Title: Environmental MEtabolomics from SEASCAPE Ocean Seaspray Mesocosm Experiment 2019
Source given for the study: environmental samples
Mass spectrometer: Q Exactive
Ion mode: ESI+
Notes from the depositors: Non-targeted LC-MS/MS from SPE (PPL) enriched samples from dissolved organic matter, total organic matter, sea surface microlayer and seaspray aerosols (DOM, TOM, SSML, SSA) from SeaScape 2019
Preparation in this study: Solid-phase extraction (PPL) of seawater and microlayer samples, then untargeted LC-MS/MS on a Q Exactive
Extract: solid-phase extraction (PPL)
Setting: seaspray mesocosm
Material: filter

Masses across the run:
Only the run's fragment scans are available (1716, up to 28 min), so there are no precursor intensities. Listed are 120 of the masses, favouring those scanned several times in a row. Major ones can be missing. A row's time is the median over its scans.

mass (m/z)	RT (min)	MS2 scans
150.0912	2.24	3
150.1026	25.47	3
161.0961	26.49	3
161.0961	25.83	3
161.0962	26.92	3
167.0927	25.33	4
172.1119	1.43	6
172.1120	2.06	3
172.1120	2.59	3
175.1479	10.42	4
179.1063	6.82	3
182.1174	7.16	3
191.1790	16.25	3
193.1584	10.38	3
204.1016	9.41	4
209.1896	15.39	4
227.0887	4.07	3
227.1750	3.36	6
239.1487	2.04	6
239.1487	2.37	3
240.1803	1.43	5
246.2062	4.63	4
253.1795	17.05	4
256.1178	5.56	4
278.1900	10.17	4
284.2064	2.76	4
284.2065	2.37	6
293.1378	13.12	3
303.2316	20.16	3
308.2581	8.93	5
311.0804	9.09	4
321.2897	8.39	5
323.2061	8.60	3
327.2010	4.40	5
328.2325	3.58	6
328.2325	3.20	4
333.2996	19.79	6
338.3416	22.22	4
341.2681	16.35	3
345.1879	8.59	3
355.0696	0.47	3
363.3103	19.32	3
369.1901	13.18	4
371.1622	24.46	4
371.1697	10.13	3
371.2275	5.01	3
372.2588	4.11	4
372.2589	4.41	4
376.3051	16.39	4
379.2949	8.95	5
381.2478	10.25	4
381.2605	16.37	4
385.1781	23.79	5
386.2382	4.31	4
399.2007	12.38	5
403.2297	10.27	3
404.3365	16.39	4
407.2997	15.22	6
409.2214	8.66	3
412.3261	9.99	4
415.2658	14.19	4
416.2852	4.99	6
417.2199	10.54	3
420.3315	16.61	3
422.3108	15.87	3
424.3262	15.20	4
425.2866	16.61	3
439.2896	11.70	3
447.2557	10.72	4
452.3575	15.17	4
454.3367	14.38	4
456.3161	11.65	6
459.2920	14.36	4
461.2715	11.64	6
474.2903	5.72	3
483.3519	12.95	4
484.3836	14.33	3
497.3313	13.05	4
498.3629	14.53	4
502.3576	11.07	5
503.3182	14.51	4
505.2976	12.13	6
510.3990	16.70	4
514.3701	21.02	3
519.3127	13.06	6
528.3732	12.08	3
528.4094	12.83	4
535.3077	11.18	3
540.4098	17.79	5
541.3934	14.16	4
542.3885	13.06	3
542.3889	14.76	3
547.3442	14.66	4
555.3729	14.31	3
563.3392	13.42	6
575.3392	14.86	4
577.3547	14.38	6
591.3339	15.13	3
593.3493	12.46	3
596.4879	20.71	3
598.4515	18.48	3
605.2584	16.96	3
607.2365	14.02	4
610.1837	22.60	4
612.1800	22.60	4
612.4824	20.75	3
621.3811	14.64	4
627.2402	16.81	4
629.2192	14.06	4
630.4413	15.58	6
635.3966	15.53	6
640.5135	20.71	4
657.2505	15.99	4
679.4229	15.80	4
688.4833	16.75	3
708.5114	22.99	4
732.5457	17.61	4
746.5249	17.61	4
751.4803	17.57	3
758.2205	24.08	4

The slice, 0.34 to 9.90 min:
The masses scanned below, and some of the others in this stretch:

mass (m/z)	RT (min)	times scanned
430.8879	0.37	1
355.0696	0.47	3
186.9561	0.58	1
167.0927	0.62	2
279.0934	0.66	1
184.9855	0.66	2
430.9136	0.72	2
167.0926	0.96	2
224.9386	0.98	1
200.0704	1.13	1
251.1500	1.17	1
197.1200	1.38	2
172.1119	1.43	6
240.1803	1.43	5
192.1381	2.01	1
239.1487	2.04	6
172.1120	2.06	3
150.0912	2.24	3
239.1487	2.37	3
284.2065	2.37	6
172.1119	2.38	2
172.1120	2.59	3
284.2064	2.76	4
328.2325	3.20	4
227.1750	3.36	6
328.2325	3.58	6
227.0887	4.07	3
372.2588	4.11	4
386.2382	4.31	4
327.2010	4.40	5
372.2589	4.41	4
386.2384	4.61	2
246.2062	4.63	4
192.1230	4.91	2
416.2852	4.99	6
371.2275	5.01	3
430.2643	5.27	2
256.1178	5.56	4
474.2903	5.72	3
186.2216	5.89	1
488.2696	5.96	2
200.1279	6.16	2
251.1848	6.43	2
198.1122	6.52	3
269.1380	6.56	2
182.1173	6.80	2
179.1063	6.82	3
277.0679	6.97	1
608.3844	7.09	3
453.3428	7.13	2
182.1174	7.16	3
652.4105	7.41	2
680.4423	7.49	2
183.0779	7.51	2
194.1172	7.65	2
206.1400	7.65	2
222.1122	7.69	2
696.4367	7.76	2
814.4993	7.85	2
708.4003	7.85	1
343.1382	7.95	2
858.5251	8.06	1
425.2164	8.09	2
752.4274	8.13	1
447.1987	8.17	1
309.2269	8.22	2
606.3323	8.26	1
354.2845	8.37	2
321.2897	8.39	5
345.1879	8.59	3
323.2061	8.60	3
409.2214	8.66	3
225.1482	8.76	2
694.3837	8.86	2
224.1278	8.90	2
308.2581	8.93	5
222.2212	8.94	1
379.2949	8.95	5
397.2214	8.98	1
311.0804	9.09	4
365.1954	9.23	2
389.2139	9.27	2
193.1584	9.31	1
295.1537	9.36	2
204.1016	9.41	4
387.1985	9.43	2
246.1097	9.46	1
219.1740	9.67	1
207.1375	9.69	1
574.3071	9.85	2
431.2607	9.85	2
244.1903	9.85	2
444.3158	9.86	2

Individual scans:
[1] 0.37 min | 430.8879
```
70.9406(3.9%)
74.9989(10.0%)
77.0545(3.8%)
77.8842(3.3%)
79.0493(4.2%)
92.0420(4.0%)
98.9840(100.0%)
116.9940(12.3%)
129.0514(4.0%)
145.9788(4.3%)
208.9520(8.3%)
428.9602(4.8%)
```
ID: Reads as inorganic or metal-containing ion.

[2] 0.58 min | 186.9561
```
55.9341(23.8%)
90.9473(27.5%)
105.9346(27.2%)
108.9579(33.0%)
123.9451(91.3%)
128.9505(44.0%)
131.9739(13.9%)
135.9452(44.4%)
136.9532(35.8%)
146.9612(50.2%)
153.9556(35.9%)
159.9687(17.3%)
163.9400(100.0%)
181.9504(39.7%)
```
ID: Reads as inorganic or metal-containing ion.

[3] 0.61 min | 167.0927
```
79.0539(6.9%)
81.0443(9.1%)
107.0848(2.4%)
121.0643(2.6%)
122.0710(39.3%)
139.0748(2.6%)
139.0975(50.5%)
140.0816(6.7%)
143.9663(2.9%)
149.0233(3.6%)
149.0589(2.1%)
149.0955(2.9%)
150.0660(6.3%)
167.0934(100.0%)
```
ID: Likely formula C7H10N4O ([M+H]+, ion C7H11N4O+). Likely class: Diazines.
Peaks: 81.0443 C4H5N2+ (loss of C3H6N2O); 122.0710 C6H8N3+ (loss of CH3NO); 139.0975 C6H11N4+ (loss of CO); 140.0816 C6H10N3O+ (loss of HCN); 150.0660 C7H8N3O+ (loss of NH3); 167.0934 precursor
Candidates for C7H10N4O [M+H]+, with the chance of each: 4-amino-5-formamidomethyl-2-methylpyrimidine, Cc1ncc(CNC=O)c(N)n1 (49%); none of these (51%)

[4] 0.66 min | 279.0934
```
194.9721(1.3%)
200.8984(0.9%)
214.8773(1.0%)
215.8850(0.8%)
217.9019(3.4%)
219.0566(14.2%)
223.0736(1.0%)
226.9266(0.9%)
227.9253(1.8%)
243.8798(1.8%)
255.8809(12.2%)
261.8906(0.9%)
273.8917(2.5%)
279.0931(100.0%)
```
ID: Ion formula probably C18H16OP+. A better scan would help confirm this.

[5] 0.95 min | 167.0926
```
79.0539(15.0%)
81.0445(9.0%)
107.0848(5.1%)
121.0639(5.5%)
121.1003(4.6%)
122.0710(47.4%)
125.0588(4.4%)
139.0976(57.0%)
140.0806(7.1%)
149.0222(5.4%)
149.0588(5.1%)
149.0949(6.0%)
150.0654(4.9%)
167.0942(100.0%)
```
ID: Precursor loses HCN to 140.0806, CO to 139.0976, CH3NO to 122.0710. Tentative formulas, best first: C7H11N4O+, score 0.91. If C7H11N4O+: fragment formulas: 150.0654 C7H8N3O+, 140.0806 C6H10N3O+, 139.0976 C6H11N4+, 122.0710 C6H8N3+, 81.0445 C4H5N2+. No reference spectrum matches.

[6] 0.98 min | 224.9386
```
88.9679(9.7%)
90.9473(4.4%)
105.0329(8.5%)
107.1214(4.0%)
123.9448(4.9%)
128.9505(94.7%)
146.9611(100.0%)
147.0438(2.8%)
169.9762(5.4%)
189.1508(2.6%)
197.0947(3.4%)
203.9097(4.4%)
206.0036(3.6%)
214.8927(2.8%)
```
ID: Reads as inorganic or metal-containing ion.

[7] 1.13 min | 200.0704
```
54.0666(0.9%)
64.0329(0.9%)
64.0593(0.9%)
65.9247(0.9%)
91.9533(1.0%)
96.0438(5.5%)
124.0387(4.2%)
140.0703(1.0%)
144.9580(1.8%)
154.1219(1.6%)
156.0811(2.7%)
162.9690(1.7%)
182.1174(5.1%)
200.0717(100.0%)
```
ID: Ion formula probably C12H10NO2+. A better scan would help confirm this.

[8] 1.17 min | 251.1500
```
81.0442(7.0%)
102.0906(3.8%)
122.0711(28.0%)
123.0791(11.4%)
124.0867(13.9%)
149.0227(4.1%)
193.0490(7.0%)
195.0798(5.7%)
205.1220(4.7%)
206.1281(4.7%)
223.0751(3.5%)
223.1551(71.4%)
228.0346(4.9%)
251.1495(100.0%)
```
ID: Likely formula C12H18N4O2 ([M+H]+, ion C12H19N4O2+). A better scan would help confirm this.
Peaks: 81.0442 C4H5N2+; 102.0906 C5H12NO+; 122.0711 C6H8N3+; 123.0791 C6H9N3+•; 124.0867 C6H10N3+; 206.1281 C11H16N3O+ (loss of CH3NO); 223.1551 C11H19N4O+ (loss of CO); 251.1495 precursor
Candidates for C12H18N4O2 [M+H]+, with the chance of each: CC(=CCCO)N(C=O)Cc1cnc(C)nc1N (24%); CCC(=O)C(C)N(C=O)Cc1cnc(C)nc1N (in silico) (5%); none of these (71%)

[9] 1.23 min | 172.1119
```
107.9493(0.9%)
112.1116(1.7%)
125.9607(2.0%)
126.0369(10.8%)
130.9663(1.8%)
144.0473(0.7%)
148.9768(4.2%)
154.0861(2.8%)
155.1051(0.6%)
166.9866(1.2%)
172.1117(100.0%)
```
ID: Ion formula probably C12H14N+. A better scan would help confirm this.

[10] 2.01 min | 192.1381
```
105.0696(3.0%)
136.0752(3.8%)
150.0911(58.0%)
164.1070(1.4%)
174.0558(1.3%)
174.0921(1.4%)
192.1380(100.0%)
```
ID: Likely formula C12H17NO ([M+H]+, ion C12H18NO+).
Peaks: 105.0696 C8H9+ (loss of C4H9NO); 136.0752 C8H10NO+ (loss of C4H8); 150.0911 C9H12NO+ (loss of C3H6); 192.1380 precursor

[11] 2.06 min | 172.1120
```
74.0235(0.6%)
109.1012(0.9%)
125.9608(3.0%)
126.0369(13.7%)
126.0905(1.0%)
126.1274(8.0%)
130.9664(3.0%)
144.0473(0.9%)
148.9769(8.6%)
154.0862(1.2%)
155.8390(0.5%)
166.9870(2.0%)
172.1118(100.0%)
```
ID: No formula scored well. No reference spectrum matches.

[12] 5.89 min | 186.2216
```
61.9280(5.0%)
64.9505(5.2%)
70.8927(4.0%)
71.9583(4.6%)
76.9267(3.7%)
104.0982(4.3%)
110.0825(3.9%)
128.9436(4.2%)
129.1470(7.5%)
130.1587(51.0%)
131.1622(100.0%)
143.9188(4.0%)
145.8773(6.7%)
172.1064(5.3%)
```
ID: Composition C12H28N+; not identified further. Some main peaks are unassigned, so the spectrum may be mixed.

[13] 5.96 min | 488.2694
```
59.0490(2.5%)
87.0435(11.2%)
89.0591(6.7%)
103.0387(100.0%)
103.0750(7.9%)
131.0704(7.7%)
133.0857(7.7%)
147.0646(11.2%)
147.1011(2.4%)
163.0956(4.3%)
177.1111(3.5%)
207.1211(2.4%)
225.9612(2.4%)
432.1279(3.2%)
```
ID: Likely formula C20H38O12 ([M+NH4]+, ion C20H42NO12+). Likely class: Carboxylic acids and derivatives.
Peaks: 87.0435 C4H7O2+; 89.0591 C4H9O2+; 103.0387 C4H7O3+; 103.0750 C5H11O2+; 131.0704 C6H11O3+; 133.0857 C6H13O3+; 147.0646 C6H11O4+; 163.0956 C7H15O4+
Candidates for C20H38O12 [M+NH4]+, with the chance of each: CCOC(=O)COCCOCCOCCOCCOCCOCCOCCOCC(=O)O (in silico) (15%); COC(=O)CCOCCOCCOCCOCCOCCOCCOCCOCC(=O)O (13%); COC(=O)COCCOCCOCCOCCOCCOCCOCCOCC(=O)OC (4%); CC(=O)OCCOCCOCCOCCOCCOCCOCCOCCOCC(=O)O (3%); none of these (65%)

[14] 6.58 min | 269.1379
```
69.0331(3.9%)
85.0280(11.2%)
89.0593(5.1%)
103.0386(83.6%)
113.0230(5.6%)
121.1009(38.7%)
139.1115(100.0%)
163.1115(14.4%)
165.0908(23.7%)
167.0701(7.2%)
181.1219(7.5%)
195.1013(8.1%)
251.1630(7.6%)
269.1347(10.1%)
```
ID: Likely formula C14H20O5 ([M+H]+, ion C14H21O5+).
Peaks: 85.0280 C4H5O2+; 89.0593 C4H9O2+; 103.0386 C4H7O3+; 113.0230 C5H5O3+; 121.1009 C9H13+; 139.1115 C9H15O+; 163.1115 C11H15O+; 165.0908 C10H13O2+; 167.0701 C9H11O3+; 181.1219 C11H17O2+ (loss of C3H4O3); 195.1013 C11H15O3+ (loss of C3H6O2); 269.1347 precursor

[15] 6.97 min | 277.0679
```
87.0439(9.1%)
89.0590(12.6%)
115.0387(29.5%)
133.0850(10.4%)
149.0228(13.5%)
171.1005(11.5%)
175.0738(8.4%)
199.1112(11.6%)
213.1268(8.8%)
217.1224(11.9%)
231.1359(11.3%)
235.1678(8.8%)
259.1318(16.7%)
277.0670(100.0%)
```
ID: Composition C12H14NaO6+; not identified further. Another ion of the same compound would help confirm this.

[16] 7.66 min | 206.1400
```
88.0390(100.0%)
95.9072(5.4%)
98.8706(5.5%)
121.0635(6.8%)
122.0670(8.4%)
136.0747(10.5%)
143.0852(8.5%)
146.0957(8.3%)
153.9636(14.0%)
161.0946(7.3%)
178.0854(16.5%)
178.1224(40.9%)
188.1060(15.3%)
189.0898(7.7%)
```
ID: Fragments with one fitting formula: 146.0957 C10H12N+, 88.0390 C3H6NO2+. No formula scored well. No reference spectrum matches.

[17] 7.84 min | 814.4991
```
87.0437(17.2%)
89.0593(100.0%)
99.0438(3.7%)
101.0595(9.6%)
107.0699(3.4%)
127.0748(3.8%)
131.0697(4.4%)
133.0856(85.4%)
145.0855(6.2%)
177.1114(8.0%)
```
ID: Likely formula C35H72O19 ([M+NH4]+, ion C35H76NO19+).
Peaks: 87.0437 C4H7O2+; 89.0593 C4H9O2+; 101.0595 C5H9O2+; 131.0697 C6H11O3+; 133.0856 C6H13O3+; 145.0855 C7H13O3+; 177.1114 C8H17O4+
Candidates for C35H72O19 [M+NH4]+, with the chance of each: OCCOCCOCCOCCOCCOCCOCCOCCOCCOCCOCCOCCOCCOCCOCCOCCOCC(O)CO (in silico) (8%); OCCOCCOCCOCCOCC(COCCOCCOCCO)(COCCOCCOCCOCCO)COCCOCCOCCOCCO (5%); none of these (87%)

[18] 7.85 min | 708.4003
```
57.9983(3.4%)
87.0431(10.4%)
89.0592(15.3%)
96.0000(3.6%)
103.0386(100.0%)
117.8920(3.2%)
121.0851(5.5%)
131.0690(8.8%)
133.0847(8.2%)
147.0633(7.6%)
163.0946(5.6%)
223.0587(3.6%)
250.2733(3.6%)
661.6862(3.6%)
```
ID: Fragments with one fitting formula: 103.0386 C4H7O3+, 89.0592 C4H9O2+. Commonly read as 89.0592 (polyethylene glycol unit), though other structures fit. Tentative formulas, best first: C43H54N3O6+, score 0.09. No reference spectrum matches.

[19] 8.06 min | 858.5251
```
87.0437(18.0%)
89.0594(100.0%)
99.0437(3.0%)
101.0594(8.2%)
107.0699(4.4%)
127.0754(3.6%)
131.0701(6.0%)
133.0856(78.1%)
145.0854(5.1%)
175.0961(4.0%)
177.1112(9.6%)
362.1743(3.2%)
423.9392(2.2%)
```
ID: Ion formula probably C37H80NO20+.
Peaks: 87.0437 C4H7O2+; 89.0594 C4H9O2+; 101.0594 C5H9O2+; 107.0699 C4H11O3+; 131.0701 C6H11O3+; 133.0856 C6H13O3+; 145.0854 C7H13O3+; 177.1112 C8H17O4+

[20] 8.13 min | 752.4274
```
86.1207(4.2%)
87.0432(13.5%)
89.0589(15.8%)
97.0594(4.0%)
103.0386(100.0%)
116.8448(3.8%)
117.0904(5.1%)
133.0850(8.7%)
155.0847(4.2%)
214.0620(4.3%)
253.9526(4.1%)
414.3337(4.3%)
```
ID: Ion formula probably C32H66NO18+. Likely class: Carboxylic acids and derivatives.
Peaks: 87.0432 C4H7O2+; 89.0589 C4H9O2+; 103.0386 C4H7O3+; 117.0904 C6H13O2+; 133.0850 C6H13O3+; 155.0847 C12H11+
Candidates for C32H62O18 [M+NH4]+, with the chance of each: COC(=O)CCOCCOCCOCCOCCOCCOCCOCCOCCOCCOCCOCCOCCOCCOCC(=O)O (in silico) (7%); COC(=O)COCCOCCOCCOCCOCCOCCOCCOCCOCCOCCOCCOCCOCCOCC(=O)OC (5%); CC(=O)OCCOCCOCCOCCOCCOCCOCCOCCOCCOCCOCCOCCOCCOCCOCC(=O)O (in silico) (4%); none of these (84%)

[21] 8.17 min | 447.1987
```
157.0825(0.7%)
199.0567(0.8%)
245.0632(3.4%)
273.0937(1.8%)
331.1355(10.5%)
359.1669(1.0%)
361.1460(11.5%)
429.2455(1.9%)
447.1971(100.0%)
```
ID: Composition C22H32NaO8+; not identified further. Another ion of the same compound would help confirm this.
Peaks: 157.0825 C6H14NaO3+; 199.0567 C7H12NaO5+; 245.0632 C8H14NaO7+; 273.0937 C10H18NaO7+; 331.1355 C13H24NaO8+; 359.1669 C15H28NaO8+ (loss of C7H4); 447.1971 precursor

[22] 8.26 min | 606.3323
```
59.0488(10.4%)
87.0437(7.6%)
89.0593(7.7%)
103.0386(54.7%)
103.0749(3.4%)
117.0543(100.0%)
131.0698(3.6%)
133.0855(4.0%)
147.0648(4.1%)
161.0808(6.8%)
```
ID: [M+NH4]+ of C25H48O15, probably COC(=O)COCCOCCOCCOCCOCCOCCOCCOCCOCCOCCOCC(=O)O. Likely class: Carboxylic acids and derivatives.
Peaks: 59.0488 C3H7O+; 87.0437 C4H7O2+; 89.0593 C4H9O2+; 103.0386 C4H7O3+; 117.0543 C5H9O3+ (piece *CCOCC(=O)OC); 133.0855 C6H13O3+; 147.0648 C6H11O4+; 161.0808 C7H13O4+ (piece *CCOCCOCC(=O)OC)
Candidates for C25H48O15 [M+NH4]+, with the chance of each: COC(=O)COCCOCCOCCOCCOCCOCCOCCOCCOCCOCCOCC(=O)O (71%); none of these (29%)

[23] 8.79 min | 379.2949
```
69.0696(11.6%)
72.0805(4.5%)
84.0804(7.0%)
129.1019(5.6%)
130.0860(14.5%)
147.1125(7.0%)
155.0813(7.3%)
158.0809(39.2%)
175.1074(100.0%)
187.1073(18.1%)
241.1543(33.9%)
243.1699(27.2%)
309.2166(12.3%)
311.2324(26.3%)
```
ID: Likely formula C22H38N2O3 ([M+H]+, ion C22H39N2O3+).
Peaks: 69.0696 C5H9+; 72.0805 C4H10N+; 84.0804 C5H10N+; 129.1019 C6H13N2O+; 130.0860 C6H12NO2+; 147.1125 C6H15N2O2+; 155.0813 C7H11N2O2+; 158.0809 C7H12NO3+; 175.1074 C7H15N2O3+; 187.1073 C8H15N2O3+; 241.1543 C12H21N2O3+; 243.1699 C12H23N2O3+; 309.2166 C17H29N2O3+ (loss of C5H10); 311.2324 C17H31N2O3+ (loss of C5H8)

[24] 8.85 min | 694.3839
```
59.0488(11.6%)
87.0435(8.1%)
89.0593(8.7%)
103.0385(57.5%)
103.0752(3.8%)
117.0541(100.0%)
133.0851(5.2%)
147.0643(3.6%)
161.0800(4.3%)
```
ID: [M+NH4]+ of C29H56O17; best candidate, uncertain: COC(=O)COCCOCCOCCOCCOCCOCCOCCOCCOCCOCCOCCOCCOCC(=O)O. Likely class: Carboxylic acids and derivatives.
Peaks: 59.0488 C3H7O+; 87.0435 C4H7O2+; 89.0593 C4H9O2+; 103.0385 C4H7O3+; 117.0541 C5H9O3+; 133.0851 C6H13O3+; 161.0800 C7H13O4+
Candidates for C29H56O17 [M+NH4]+, with the chance of each: COC(=O)COCCOCCOCCOCCOCCOCCOCCOCCOCCOCCOCCOCCOCC(=O)O (62%); none of these (38%)

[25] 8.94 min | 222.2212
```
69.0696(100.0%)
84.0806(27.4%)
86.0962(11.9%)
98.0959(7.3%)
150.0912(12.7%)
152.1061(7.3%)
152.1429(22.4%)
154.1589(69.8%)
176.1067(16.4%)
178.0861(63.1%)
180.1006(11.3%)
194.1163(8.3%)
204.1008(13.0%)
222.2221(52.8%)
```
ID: Likely formula C15H28N ([M]+, ion C15H28N+).
Peaks: 69.0696 C5H9+; 84.0806 C5H10N+; 86.0962 C5H12N+; 98.0959 C6H12N+; 152.1429 C10H18N+ (loss of C5H10); 154.1589 C10H20N+ (loss of C5H8); 222.2221 precursor
Candidates, with the chance of each: CC(C)=CC[N+]1(CC=C(C)C)CCCCC1 as [M]+ (in silico) (16%); 3-methyl-N,N-bis(3-methylbut-2-enyl)but-2-en-1-amine, CC(C)=CCN(CC=C(C)C)CC=C(C)C as [M+H]+ (12%); none of these (72%)

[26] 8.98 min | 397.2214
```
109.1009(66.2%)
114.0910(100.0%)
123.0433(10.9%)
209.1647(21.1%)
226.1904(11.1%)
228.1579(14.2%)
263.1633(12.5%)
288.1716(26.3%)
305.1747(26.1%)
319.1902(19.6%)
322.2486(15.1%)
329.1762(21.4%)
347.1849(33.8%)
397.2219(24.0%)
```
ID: Fragments with one fitting formula: 114.0910 C6H12NO+, 109.1009 C8H13+. No formula scored well. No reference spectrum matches.

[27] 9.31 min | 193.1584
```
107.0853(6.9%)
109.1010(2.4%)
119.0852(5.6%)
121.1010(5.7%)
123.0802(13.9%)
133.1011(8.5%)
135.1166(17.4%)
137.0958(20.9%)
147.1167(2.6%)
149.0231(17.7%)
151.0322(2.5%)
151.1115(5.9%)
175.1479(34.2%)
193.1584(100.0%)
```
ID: Likely formula C13H20O ([M+H]+, ion C13H21O+).
Peaks: 107.0853 C8H11+ (loss of C5H10O); 109.1010 C8H13+ (loss of C5H8O); 119.0852 C9H11+ (loss of C4H10O); 121.1010 C9H13+ (loss of C4H8O); 123.0802 C8H11O+ (loss of C5H10); 133.1011 C10H13+ (loss of C3H8O); 135.1166 C10H15+ (loss of C3H6O); 137.0958 C9H13O+ (loss of C4H8); 147.1167 C11H15+ (loss of C2H6O); 151.1115 C10H15O+ (loss of C3H6); 175.1479 C13H19+ (loss of H2O); 193.1584 precursor
Candidates for C13H20O [M+H]+, with the chance of each: beta-ionone, CC(=O)C=CC1=C(C)CCCC1(C)C (26%); none of these (74%)

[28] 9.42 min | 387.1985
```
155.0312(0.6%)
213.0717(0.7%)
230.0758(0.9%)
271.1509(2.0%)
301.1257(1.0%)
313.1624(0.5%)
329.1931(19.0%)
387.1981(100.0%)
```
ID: Ion formula probably C17H32NaO8+.
Peaks: 271.1509 C12H24NaO5+; 301.1257 C12H22NaO7+ (loss of C5H10O); 329.1931 C15H30NaO6+ (loss of C2H2O2); 387.1981 precursor

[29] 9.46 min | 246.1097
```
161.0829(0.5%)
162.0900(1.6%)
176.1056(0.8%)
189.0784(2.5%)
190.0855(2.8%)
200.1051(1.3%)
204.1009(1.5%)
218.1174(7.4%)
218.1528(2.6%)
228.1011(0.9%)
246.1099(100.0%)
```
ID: Composition C12H17NNaO3+; not identified further. Another ion of the same compound would help confirm this.

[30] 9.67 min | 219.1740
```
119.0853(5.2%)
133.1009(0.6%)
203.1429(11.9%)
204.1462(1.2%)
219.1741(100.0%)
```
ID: Likely formula C15H22O ([M+H]+, ion C15H23O+).
Peaks: 119.0853 C9H11+; 133.1009 C10H13+ (loss of C5H10O); 203.1429 C14H19O+ (loss of CH4); 219.1741 precursor

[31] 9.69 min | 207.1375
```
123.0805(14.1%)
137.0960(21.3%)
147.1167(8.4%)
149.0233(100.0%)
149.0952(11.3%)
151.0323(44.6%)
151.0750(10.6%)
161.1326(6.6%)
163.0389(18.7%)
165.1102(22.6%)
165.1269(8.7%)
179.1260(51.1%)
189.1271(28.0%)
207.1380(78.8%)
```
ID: Ion formula probably C13H19O2+.

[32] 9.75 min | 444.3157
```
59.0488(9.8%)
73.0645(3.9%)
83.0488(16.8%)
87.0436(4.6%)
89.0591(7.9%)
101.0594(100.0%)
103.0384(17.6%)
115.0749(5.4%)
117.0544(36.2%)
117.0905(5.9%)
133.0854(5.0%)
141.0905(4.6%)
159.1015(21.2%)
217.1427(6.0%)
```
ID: Likely formula C20H42O9 ([M+NH4]+, ion C20H46NO9+). Likely class: Organooxygen compounds.
Peaks: 59.0488 C3H7O+; 83.0488 C5H7O+; 87.0436 C4H7O2+; 89.0591 C4H9O2+; 101.0594 C5H9O2+; 103.0384 C4H7O3+; 115.0749 C6H11O2+; 117.0544 C5H9O3+; 117.0905 C6H13O2+; 133.0854 C6H13O3+; 141.0905 C8H13O2+; 159.1015 C8H15O3+; 217.1427 C11H21O4+

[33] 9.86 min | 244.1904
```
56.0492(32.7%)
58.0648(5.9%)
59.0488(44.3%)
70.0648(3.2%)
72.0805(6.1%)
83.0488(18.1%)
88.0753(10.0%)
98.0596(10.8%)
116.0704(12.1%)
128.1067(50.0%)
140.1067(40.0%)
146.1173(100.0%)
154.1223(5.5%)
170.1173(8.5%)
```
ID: [M+H]+ of C13H25NO3; best candidate, uncertain: CC(C)(O)CON1C(C)(C)CC(=O)CC1(C)C.
Peaks: 56.0492 C3H6N+; 58.0648 C3H8N+; 59.0488 C3H7O+; 72.0805 C4H10N+; 83.0488 C5H7O+; 88.0753 C4H10NO+; 98.0596 C5H8NO+; 116.0704 C5H10NO2+; 128.1067 C7H14NO+; 140.1067 C8H14NO+; 146.1173 C7H16NO2+ (loss of C6H10O); 154.1223 C9H16NO+ (loss of C4H10O2); 170.1173 C9H16NO2+ (loss of C4H10O)
Candidates for C13H25NO3 [M+H]+, with the chance of each: CC(C)(O)CON1C(C)(C)CC(=O)CC1(C)C (63%); CC(C)(O)CON1CCC(=O)C(C)(C)C1(C)C (7%); none of these (30%)

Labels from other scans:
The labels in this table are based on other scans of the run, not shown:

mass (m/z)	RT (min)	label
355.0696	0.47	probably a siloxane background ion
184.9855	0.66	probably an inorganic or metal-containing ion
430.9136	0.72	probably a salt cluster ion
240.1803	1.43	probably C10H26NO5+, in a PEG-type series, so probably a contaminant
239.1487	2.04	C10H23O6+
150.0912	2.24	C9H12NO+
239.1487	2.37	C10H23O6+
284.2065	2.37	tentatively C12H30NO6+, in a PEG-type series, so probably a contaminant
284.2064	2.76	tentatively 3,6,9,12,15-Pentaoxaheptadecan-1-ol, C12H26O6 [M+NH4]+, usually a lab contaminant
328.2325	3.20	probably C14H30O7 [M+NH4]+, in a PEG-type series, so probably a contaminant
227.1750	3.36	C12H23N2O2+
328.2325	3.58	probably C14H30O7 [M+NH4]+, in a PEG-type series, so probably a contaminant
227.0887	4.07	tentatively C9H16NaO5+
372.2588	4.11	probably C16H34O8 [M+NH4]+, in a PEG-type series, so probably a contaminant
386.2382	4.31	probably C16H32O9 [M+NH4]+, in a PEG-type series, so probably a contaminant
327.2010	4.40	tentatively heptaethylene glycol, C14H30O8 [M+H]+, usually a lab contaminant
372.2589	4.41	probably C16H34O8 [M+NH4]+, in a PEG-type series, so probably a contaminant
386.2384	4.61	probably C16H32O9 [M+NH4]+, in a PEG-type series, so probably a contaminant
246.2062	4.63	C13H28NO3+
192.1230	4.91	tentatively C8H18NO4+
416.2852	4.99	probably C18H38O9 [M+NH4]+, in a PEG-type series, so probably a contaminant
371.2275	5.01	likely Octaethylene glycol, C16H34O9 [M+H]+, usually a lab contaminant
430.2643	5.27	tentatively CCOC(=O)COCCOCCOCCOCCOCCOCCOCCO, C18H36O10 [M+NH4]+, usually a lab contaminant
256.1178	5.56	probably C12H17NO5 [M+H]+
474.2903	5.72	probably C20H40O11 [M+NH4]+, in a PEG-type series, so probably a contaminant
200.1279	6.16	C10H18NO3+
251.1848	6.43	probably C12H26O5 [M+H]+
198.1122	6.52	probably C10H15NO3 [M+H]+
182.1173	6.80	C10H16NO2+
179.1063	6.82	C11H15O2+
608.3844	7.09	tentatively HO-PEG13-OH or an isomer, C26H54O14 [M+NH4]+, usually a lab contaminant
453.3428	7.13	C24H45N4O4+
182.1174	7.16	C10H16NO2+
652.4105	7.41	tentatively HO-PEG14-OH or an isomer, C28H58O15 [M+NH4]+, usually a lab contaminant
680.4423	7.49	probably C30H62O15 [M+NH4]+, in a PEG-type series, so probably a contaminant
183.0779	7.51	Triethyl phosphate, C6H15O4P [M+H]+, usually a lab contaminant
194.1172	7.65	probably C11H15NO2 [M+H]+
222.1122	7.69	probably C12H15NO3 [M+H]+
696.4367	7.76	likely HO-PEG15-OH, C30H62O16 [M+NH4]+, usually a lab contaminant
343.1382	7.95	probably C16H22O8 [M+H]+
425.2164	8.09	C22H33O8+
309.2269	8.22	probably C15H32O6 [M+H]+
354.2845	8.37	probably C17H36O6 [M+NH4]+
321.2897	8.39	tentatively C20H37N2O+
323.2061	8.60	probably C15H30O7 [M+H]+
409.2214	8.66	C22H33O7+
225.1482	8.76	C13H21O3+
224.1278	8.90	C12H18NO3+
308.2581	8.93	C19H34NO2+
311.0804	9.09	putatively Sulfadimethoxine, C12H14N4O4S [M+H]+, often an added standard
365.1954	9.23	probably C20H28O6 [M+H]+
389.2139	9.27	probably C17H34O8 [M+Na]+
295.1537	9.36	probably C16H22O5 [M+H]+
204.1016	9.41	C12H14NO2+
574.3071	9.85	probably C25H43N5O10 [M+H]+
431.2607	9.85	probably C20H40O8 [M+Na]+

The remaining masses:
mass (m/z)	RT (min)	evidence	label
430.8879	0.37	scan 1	probably an inorganic or metal-containing ion
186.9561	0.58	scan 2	probably an inorganic or metal-containing ion
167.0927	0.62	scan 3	probably C7H10N4O [M+H]+
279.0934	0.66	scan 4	tentatively C18H16OP+
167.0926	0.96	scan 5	no label
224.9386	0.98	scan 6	probably an inorganic or metal-containing ion
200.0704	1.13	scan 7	tentatively C12H10NO2+
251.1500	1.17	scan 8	probably C12H18N4O2 [M+H]+
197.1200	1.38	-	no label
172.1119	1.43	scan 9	tentatively C12H14N+
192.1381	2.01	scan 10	probably C12H17NO [M+H]+
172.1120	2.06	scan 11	no label
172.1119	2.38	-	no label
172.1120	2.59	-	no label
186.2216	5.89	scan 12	probably C12H28N+ (the spectrum may be mixed)
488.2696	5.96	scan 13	probably C20H38O12 [M+NH4]+
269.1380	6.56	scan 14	probably C14H20O5 [M+H]+
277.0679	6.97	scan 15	probably C12H14NaO6+
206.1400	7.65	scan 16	no label
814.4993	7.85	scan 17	probably C35H72O19 [M+NH4]+
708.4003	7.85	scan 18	no label
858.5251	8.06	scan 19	tentatively C37H80NO20+
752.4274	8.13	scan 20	tentatively C32H66NO18+
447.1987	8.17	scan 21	probably C22H32NaO8+
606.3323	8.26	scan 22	likely COC(=O)COCCOCCOCCOCCOCCOCCOCCOCCOCCOCCOCC(=O)O, C25H48O15 [M+NH4]+, usually a lab contaminant
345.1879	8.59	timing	probably [M+Na]+ of the molecule that gives 323.2061 (C15H30O7)
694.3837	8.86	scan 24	tentatively COC(=O)COCCOCCOCCOCCOCCOCCOCCOCCOCCOCCOCCOCCOCC(=O)O, C29H56O17 [M+NH4]+, usually a lab contaminant
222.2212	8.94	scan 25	probably C15H28N [M]+
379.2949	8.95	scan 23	probably C22H38N2O3 [M+H]+
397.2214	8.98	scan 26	no label
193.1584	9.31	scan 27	probably C13H20O [M+H]+
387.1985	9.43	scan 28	tentatively C17H32NaO8+
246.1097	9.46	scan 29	probably C12H17NNaO3+
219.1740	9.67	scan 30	probably C15H22O [M+H]+
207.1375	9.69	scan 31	tentatively C13H19O2+
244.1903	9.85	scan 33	tentatively CC(C)(O)CON1C(C)(C)CC(=O)CC1(C)C, C13H25NO3 [M+H]+, usually a lab contaminant
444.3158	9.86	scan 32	probably C20H42O9 [M+NH4]+

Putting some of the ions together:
- At 8.60 min, 2 masses probably come from one molecule, C15H30O7: 323.2061 [M+H]+ and 345.1879 [M+Na]+.